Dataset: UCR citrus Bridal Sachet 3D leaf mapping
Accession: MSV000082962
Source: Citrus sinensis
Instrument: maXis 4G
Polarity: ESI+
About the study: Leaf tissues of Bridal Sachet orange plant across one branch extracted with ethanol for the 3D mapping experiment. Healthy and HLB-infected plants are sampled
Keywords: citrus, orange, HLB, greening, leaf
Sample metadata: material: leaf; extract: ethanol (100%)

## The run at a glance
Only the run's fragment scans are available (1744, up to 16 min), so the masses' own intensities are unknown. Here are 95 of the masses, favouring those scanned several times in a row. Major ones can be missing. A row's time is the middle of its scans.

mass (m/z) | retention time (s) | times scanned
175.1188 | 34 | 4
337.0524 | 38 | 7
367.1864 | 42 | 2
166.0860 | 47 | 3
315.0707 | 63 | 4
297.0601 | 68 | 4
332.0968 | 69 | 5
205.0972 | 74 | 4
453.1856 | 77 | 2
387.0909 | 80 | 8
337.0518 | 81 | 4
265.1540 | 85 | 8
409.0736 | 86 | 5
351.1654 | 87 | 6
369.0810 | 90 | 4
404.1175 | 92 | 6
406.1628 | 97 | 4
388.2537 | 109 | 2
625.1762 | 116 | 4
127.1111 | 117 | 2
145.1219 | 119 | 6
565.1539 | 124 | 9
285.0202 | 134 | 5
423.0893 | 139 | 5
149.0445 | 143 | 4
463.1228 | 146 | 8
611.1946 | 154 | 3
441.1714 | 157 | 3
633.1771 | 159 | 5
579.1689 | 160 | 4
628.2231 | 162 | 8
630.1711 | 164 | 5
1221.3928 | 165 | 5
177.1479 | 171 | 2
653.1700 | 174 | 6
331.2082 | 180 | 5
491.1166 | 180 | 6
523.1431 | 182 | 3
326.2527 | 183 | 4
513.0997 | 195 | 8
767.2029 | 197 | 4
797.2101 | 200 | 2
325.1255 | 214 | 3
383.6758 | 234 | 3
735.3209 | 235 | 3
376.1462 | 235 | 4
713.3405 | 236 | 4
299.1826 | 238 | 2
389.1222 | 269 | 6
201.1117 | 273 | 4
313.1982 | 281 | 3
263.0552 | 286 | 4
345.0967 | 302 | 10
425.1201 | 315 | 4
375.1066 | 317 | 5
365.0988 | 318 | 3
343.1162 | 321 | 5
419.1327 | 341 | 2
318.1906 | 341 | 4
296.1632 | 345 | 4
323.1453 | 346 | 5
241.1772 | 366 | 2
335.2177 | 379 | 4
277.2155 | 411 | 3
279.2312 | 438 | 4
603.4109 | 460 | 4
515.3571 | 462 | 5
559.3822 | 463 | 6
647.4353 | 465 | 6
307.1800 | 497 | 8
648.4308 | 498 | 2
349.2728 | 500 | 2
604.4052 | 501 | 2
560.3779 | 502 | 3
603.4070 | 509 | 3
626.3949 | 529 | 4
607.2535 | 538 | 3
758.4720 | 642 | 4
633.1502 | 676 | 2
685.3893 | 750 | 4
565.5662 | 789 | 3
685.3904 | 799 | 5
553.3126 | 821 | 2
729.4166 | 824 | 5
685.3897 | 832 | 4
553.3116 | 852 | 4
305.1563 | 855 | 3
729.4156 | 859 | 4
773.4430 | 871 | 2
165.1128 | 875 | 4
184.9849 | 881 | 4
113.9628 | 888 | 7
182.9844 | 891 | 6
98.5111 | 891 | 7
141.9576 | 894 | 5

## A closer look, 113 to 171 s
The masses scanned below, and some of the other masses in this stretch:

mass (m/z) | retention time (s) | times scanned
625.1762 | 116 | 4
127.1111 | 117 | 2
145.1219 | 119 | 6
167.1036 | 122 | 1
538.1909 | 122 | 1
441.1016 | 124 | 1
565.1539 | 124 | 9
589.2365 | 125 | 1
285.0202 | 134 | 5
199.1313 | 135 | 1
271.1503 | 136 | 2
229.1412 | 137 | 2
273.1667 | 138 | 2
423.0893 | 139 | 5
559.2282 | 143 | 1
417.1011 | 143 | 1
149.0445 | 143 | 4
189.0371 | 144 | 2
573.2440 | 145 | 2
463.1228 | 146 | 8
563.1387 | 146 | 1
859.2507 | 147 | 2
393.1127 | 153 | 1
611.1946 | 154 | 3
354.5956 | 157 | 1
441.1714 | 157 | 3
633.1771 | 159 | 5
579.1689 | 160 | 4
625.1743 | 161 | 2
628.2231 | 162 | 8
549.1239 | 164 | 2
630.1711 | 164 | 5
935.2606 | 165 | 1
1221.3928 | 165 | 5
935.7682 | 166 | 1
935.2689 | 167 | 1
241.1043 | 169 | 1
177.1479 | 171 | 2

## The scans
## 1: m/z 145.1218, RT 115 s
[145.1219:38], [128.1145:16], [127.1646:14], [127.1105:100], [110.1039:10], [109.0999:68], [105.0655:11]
Ion C8H17O2+, likely [M+H]+ of C8H16O2; structure open. Confidence 0.85.
Chance of each structure for C8H16O2 [M+H]+:
Tetrahydro-2,5-dimethyl-2H-pyranmethanol, CC1CCC(C)(CO)OC1 (0.13)
other (0.87)
Assigned peaks:
145.1219 C8H17O2+ precursor
127.1105 C8H15O+ (loss of H2O)
109.0999 C8H13+ (loss of 2 H2O)

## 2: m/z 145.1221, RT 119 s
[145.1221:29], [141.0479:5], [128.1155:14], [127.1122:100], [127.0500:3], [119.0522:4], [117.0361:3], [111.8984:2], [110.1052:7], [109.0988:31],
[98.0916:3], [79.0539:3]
Ion C8H17O2+, likely [M+H]+ of C8H16O2; structure open. A better scan would help confirm this. Confidence 0.82.
Chance of each structure for C8H16O2 [M+H]+:
Tetrahydro-2,5-dimethyl-2H-pyranmethanol, CC1CCC(C)(CO)OC1 (0.22)
1-(2,5-dimethyloxolan-2-yl)ethanol, CC1CCC(C)(C(C)O)O1 (0.10)
2,5,6-trimethyloxan-2-ol, CC1CCC(C)(O)OC1C (0.03)
other (0.65)
Assigned peaks:
145.1221 C8H17O2+ precursor
127.1122 C8H15O+ (loss of H2O)

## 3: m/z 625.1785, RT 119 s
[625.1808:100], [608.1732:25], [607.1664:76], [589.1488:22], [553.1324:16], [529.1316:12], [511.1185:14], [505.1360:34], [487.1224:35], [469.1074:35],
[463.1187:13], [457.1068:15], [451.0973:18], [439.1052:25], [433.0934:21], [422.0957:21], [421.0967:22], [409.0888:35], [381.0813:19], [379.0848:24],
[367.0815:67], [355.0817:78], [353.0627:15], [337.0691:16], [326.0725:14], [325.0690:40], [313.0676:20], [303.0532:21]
Neutral losses: H2O to 607.1664, C8H13NO5 to 422.0957. Ranked ion formulas (unconfirmed): C29H29N4O12+, score 0.13. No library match. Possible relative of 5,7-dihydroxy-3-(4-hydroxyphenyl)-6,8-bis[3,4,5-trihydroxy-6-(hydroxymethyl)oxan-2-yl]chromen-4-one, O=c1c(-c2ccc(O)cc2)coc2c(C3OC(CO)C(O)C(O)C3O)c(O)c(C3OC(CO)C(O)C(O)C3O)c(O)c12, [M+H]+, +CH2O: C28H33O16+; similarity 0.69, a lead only.

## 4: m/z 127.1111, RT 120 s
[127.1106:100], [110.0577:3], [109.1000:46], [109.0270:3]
Comes out with scan 1, and the two masses fit one molecule, C8H16O2, as [M+H]+ there and [M+H-H2O]+ here. That would make the ion C8H15O+.
Assigned peaks:
127.1106 C8H15O+ precursor
109.1000 C8H13+ (loss of H2O)

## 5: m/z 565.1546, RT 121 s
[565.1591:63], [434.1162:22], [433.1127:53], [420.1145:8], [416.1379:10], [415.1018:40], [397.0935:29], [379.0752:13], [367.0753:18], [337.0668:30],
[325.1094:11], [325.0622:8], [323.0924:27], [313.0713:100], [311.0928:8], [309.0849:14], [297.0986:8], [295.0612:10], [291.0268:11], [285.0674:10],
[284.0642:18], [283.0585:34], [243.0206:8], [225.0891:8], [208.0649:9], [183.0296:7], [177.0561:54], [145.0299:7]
[M+H]+ of C26H28O14; a weak lead is Isovitexin 2''-O-arabinoside, O=c1cc(-c2ccc(O)cc2)oc2cc(O)c(C3OC(CO)C(O)C(O)C3OC3OCC(O)C(O)C3O)c(O)c12 or something close to it. Confidence 0.68.
Assigned peaks:
565.1591 C26H29O14+ precursor
433.1127 C21H21O10+ (loss of C5H8O4)
415.1018 C21H19O9+ (loss of C5H10O5)
337.0668 C19H13O6+
325.1094 C12H21O10+
323.0924 C19H15O5+
313.0713 C17H13O6+
311.0928 C18H15O5+
297.0986 C14H17O7+
295.0612 C17H11O5+
283.0585 C16H11O5+
225.0891 C15H13O2+
183.0296 C8H7O5+

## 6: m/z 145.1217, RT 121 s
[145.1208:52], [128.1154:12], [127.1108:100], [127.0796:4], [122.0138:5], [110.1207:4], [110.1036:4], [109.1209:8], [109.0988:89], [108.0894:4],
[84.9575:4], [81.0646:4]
Ion formula C8H17O2+; adduct and structure open. A better scan would help confirm this.

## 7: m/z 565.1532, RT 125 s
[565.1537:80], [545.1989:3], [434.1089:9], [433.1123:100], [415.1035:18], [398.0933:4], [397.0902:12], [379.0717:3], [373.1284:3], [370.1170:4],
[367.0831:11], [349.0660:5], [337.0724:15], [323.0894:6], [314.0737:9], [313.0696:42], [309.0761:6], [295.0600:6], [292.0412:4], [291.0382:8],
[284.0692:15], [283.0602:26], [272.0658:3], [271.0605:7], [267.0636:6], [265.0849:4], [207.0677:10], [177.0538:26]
Ion C26H29O14+, likely [M+H]+ of C26H28O14; structure open. Confidence 0.96.
Chance of each structure for C26H28O14 [M+H]+:
Isovitexin 2''-O-arabinoside, O=c1cc(-c2ccc(O)cc2)oc2cc(O)c(C3OC(CO)C(O)C(O)C3OC3OCC(O)C(O)C3O)c(O)c12 (0.10)
O=c1cc(-c2ccc(O)cc2)oc2c(C3OC(CO)C(O)C(O)C3OC3OCC(O)C(O)C3O)c(O)cc(O)c12 (0.06)
O=c1cc(-c2ccc(O)cc2)oc2c(C3OC(CO)C(O)C(O)C3OC3OC(CO)C(O)C3O)c(O)cc(O)c12 (0.04)
other (0.80)
Assigned peaks:
565.1537 C26H29O14+ precursor
433.1123 C21H21O10+ (loss of C5H8O4)
397.0902 C21H17O8+ (loss of C5H12O6)
323.0894 C19H15O5+
313.0696 C17H13O6+
309.0761 C18H13O5+
295.0600 C17H11O5+
283.0602 C16H11O5+
271.0605 C15H11O5+
267.0636 C16H11O4+
177.0538 C10H9O3+

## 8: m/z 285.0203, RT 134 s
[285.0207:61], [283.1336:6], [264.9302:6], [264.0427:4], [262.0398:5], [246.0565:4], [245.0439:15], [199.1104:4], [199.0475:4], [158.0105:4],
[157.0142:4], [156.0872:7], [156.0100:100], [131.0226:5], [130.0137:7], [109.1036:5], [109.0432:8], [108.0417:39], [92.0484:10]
Likely Sulfachloropyridazine, Nc1ccc(S(=O)(=O)Nc2ccc(Cl)nn2)cc1 or a close isomer (C10H9ClN4O2S, [M+H]+). Confidence 0.88. Likely class: Benzene and substituted derivatives.
Assigned peaks:
285.0207 C10H10ClN4O2S+ precursor
158.0105 C5H5ClN3O+ (loss of C5H5NOS)
156.0100 C6H6NO2S+ (loss of C4H4ClN3)
92.0484 C6H6N+ (loss of C4H4ClN3O2S)

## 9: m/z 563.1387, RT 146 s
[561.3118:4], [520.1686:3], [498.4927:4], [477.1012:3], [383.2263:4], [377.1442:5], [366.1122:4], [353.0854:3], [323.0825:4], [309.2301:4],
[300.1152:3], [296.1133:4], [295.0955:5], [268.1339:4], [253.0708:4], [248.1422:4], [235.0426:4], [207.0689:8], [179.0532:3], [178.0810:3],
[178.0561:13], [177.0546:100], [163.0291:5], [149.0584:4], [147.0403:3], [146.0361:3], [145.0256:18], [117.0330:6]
Tentative composition C26H27O14+. Confidence 0.61.
Chance of each structure for C26H26O14 [M+H]+:
COc1cc(C=CC(=O)OC(C(=O)O)C(O)C(OC(=O)C=Cc2ccc(O)c(OC)c2)C(O)C(=O)O)ccc1O (0.19)
other (0.81)
Assigned peaks:
295.0955 C18H15O4+
177.0546 C10H9O3+
149.0584 C9H9O2+
117.0330 C8H5O+

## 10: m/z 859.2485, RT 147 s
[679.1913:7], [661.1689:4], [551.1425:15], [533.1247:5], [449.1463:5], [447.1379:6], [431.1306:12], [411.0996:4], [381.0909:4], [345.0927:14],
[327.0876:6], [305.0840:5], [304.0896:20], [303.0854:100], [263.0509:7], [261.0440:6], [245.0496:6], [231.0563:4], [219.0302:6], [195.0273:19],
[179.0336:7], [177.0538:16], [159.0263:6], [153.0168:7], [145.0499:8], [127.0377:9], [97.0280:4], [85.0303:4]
Ion C37H47O23+, likely [M+H]+ of C37H46O23; structure open. Confidence 0.81.
Assigned peaks:
679.1913 C24H39O22+ (loss of C13H8O)
661.1689 C31H33O16+ (loss of C6H14O7)
533.1247 C25H25O13+
431.1306 C22H23O9+
327.0876 C18H15O6+
305.0840 C12H17O9+
303.0854 C16H15O6+
261.0440 C6H13O11+
245.0496 C6H13O10+
195.0273 C9H7O5+
179.0336 C9H7O4+
177.0538 C10H9O3+
153.0168 C7H5O4+
145.0499 C6H9O4+
127.0377 C6H7O3+
97.0280 C5H5O2+

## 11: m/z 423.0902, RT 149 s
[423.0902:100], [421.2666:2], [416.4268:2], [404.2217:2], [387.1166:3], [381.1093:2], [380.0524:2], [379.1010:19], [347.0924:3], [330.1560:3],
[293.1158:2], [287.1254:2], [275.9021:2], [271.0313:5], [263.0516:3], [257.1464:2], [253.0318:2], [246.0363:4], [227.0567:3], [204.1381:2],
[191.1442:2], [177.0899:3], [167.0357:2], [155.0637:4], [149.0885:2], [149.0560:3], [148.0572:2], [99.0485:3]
Tentative composition C17H20NaO11+. A better scan would help confirm this.

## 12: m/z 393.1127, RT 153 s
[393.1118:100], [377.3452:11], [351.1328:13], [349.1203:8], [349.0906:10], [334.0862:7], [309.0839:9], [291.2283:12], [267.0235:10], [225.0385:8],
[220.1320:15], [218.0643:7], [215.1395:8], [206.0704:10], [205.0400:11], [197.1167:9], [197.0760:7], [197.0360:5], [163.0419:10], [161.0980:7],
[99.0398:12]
Tentative composition C17H22NaO9+. This ion alone may not settle the call.

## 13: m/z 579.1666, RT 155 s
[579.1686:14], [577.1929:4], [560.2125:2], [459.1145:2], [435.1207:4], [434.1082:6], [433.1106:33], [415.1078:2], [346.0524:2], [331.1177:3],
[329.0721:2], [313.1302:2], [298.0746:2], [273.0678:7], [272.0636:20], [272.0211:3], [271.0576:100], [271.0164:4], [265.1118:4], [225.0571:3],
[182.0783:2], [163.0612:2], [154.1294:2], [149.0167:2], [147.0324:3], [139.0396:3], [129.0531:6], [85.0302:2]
[M+H]+ of C27H30O14; a weak lead is Isorhoifolin, CC1OC(OCC2OC(Oc3cc(O)c4c(=O)cc(-c5ccc(O)cc5)oc4c3)C(O)C(O)C2O)C(O)C(O)C1O or something close to it. Confidence 0.65.
Assigned peaks:
579.1686 C27H31O14+ precursor
433.1106 C21H21O10+ (loss of C6H10O4)
271.0576 C15H11O5+
129.0531 C6H9O3+

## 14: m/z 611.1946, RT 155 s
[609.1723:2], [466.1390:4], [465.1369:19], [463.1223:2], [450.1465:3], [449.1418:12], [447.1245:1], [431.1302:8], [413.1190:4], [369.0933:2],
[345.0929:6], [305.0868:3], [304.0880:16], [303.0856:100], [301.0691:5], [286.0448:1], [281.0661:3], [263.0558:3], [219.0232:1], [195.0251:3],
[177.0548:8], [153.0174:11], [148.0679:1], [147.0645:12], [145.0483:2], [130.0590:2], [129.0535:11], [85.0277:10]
Level 2: Hesperidin | C28H34O15 | [M+H]+ | COc1ccc(C2CC(=O)c3c(O)cc(OC4OC(COC5OC(C)C(O)C(O)C5O)C(O)C(O)C4O)cc3O2)cc1O Alternative with the same formula: Neohesperidin (COc1ccc(C2CC(=O)c3c(O)cc(OC4OC(CO)C(O)C(O)C4OC4OC(C)C(O)C(O)C4O)cc3O2)cc1O).
Assigned peaks:
465.1369 C22H25O11+ (loss of C6H10O4)
449.1418 C22H25O10+ (loss of C6H10O5)
447.1245 C22H23O10+ (loss of C6H12O5)
431.1302 C22H23O9+ (loss of C6H12O6)
413.1190 C22H21O8+ (loss of C6H14O7)
369.0933 C20H17O7+
345.0929 C18H17O7+
305.0868 C12H17O9+
303.0856 C16H15O6+
263.0558 C13H11O6+
177.0548 C10H9O3+
153.0174 C7H5O4+
147.0645 C6H11O4+
129.0535 C6H9O3+
85.0277 C4H5O2+

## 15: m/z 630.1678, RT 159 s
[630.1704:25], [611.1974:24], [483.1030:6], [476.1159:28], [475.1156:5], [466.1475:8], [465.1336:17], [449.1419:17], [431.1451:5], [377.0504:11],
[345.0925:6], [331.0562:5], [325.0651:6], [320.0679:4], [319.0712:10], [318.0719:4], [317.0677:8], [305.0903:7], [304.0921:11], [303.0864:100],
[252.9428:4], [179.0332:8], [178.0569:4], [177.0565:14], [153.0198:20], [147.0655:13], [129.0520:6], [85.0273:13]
Ranked ion formulas (unconfirmed): C26H32NO17+, score 0.28. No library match.

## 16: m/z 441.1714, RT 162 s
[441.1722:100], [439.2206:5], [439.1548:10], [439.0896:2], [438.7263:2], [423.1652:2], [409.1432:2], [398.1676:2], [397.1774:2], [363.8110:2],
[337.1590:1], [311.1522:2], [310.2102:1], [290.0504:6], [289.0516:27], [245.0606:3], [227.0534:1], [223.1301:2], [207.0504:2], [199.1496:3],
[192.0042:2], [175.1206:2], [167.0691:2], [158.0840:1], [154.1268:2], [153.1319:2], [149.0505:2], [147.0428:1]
Tentative composition C19H30NaO10+. A better scan would help confirm this. Confidence 0.85.
Assigned peaks:
441.1722 C19H30NaO10+ precursor
409.1432 C18H26NaO9+ (loss of CH4O)
337.1590 C16H26NaO6+ (loss of C3H4O4)
245.0606 C8H14NaO7+ (loss of C11H16O3)
207.0504 C7H11O7+
167.0691 C9H11O3+
147.0428 C9H7O2+

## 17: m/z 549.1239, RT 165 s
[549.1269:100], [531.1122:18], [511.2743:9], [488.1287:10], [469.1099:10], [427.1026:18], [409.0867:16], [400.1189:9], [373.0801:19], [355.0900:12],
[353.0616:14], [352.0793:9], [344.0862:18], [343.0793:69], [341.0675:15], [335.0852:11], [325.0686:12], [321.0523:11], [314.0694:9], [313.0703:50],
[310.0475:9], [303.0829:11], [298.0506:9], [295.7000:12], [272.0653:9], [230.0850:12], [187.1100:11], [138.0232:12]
Tentative composition C25H25O14+. Confidence 0.83.
Assigned peaks:
549.1269 C25H25O14+ precursor
531.1122 C25H23O13+ (loss of H2O)
469.1099 C24H21O10+ (loss of CH4O4)
409.0867 C22H17O8+ (loss of C3H8O6)
353.0616 C19H13O7+ (loss of C6H12O7)
343.0793 C18H15O7+
325.0686 C18H13O6+
313.0703 C17H13O6+
303.0829 C16H15O6+
187.1100 C13H15O+

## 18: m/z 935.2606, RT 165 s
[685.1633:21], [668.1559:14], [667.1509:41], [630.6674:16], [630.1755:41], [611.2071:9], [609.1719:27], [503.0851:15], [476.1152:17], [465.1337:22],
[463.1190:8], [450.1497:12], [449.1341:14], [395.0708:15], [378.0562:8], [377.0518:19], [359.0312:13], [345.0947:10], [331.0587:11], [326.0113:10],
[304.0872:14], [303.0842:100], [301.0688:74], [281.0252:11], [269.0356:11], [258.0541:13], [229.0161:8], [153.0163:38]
Ion formula C39H51O26+; adduct and structure open. A better scan would help confirm this. Confidence 0.93.
Assigned peaks:
611.2071 C32H35O12+
609.1719 C17H37O23+
345.0947 C18H17O7+
331.0587 C20H11O5+
303.0842 C16H15O6+
301.0688 C16H13O6+
153.0163 C7H5O4+

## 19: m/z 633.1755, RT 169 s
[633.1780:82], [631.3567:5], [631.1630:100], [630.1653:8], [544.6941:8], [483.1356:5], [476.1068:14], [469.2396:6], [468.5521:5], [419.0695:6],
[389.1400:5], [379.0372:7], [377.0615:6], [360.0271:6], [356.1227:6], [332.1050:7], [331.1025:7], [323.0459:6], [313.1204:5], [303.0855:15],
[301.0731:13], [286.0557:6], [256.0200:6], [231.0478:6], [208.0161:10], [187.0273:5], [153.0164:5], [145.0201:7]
This mass peaks at the same time as that of scan 14, and together they fit one molecule, C28H34O15, as [M+H]+ there and [M+Na]+ here. The ion is then C28H34NaO15+.

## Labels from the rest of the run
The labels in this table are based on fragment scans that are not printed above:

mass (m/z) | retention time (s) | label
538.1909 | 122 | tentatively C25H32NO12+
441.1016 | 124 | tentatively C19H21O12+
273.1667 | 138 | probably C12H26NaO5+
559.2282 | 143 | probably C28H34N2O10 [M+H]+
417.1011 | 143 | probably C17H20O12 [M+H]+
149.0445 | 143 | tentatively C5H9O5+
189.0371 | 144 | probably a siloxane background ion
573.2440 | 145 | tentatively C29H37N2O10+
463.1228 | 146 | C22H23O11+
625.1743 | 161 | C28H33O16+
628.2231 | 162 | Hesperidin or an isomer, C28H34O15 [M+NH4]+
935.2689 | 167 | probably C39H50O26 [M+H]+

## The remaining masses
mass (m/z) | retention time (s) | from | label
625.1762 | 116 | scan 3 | unknown
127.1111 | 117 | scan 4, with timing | probably [M+H-H2O]+ of the molecule that gives 145.1219 (C8H16O2)
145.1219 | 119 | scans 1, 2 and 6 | probably C8H16O2 [M+H]+
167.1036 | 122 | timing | probably [M+Na]+ of the molecule that gives 145.1219 (C8H16O2)
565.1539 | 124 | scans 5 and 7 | tentatively Isovitexin 2''-O-arabinoside or an isomer, C26H28O14 [M+H]+
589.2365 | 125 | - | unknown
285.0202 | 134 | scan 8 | likely Sulfachloropyridazine or an isomer, C10H9ClN4O2S [M+H]+, often an added standard
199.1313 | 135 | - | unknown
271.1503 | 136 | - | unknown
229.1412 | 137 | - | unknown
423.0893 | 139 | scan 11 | tentatively C17H20NaO11+
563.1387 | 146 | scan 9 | tentatively C26H27O14+
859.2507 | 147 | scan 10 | probably C37H46O23 [M+H]+
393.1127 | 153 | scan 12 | tentatively C17H22NaO9+
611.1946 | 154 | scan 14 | putatively Hesperidin or an isomer, C28H34O15 [M+H]+
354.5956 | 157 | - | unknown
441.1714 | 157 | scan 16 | tentatively C19H30NaO10+
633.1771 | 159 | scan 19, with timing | probably [M+Na]+ of the molecule that gives 611.1946 (putatively Hesperidin or an isomer)
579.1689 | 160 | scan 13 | tentatively Isorhoifolin or an isomer, C27H30O14 [M+H]+
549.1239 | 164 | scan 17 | tentatively C25H25O14+
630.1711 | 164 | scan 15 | unknown
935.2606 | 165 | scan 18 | probably C39H51O26+
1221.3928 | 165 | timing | probably [2M+H]+ of the molecule that gives 628.2231 (Hesperidin or an isomer)
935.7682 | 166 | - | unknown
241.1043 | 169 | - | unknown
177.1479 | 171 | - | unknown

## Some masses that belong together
- At 119 s, 3 masses probably come from one molecule, C8H16O2: 145.1219 [M+H]+, 167.1036 [M+Na]+ and 127.1111 [M+H-H2O]+.
- At 154 s, 2 masses probably come from one molecule, putatively Hesperidin or an isomer (C28H34O15): 611.1946 [M+H]+ and 633.1771 [M+Na]+.
- At 162 s, 2 masses probably come from one molecule, Hesperidin or an isomer (C28H34O15): 628.2231 [M+NH4]+ and 1221.3928 [2M+H]+.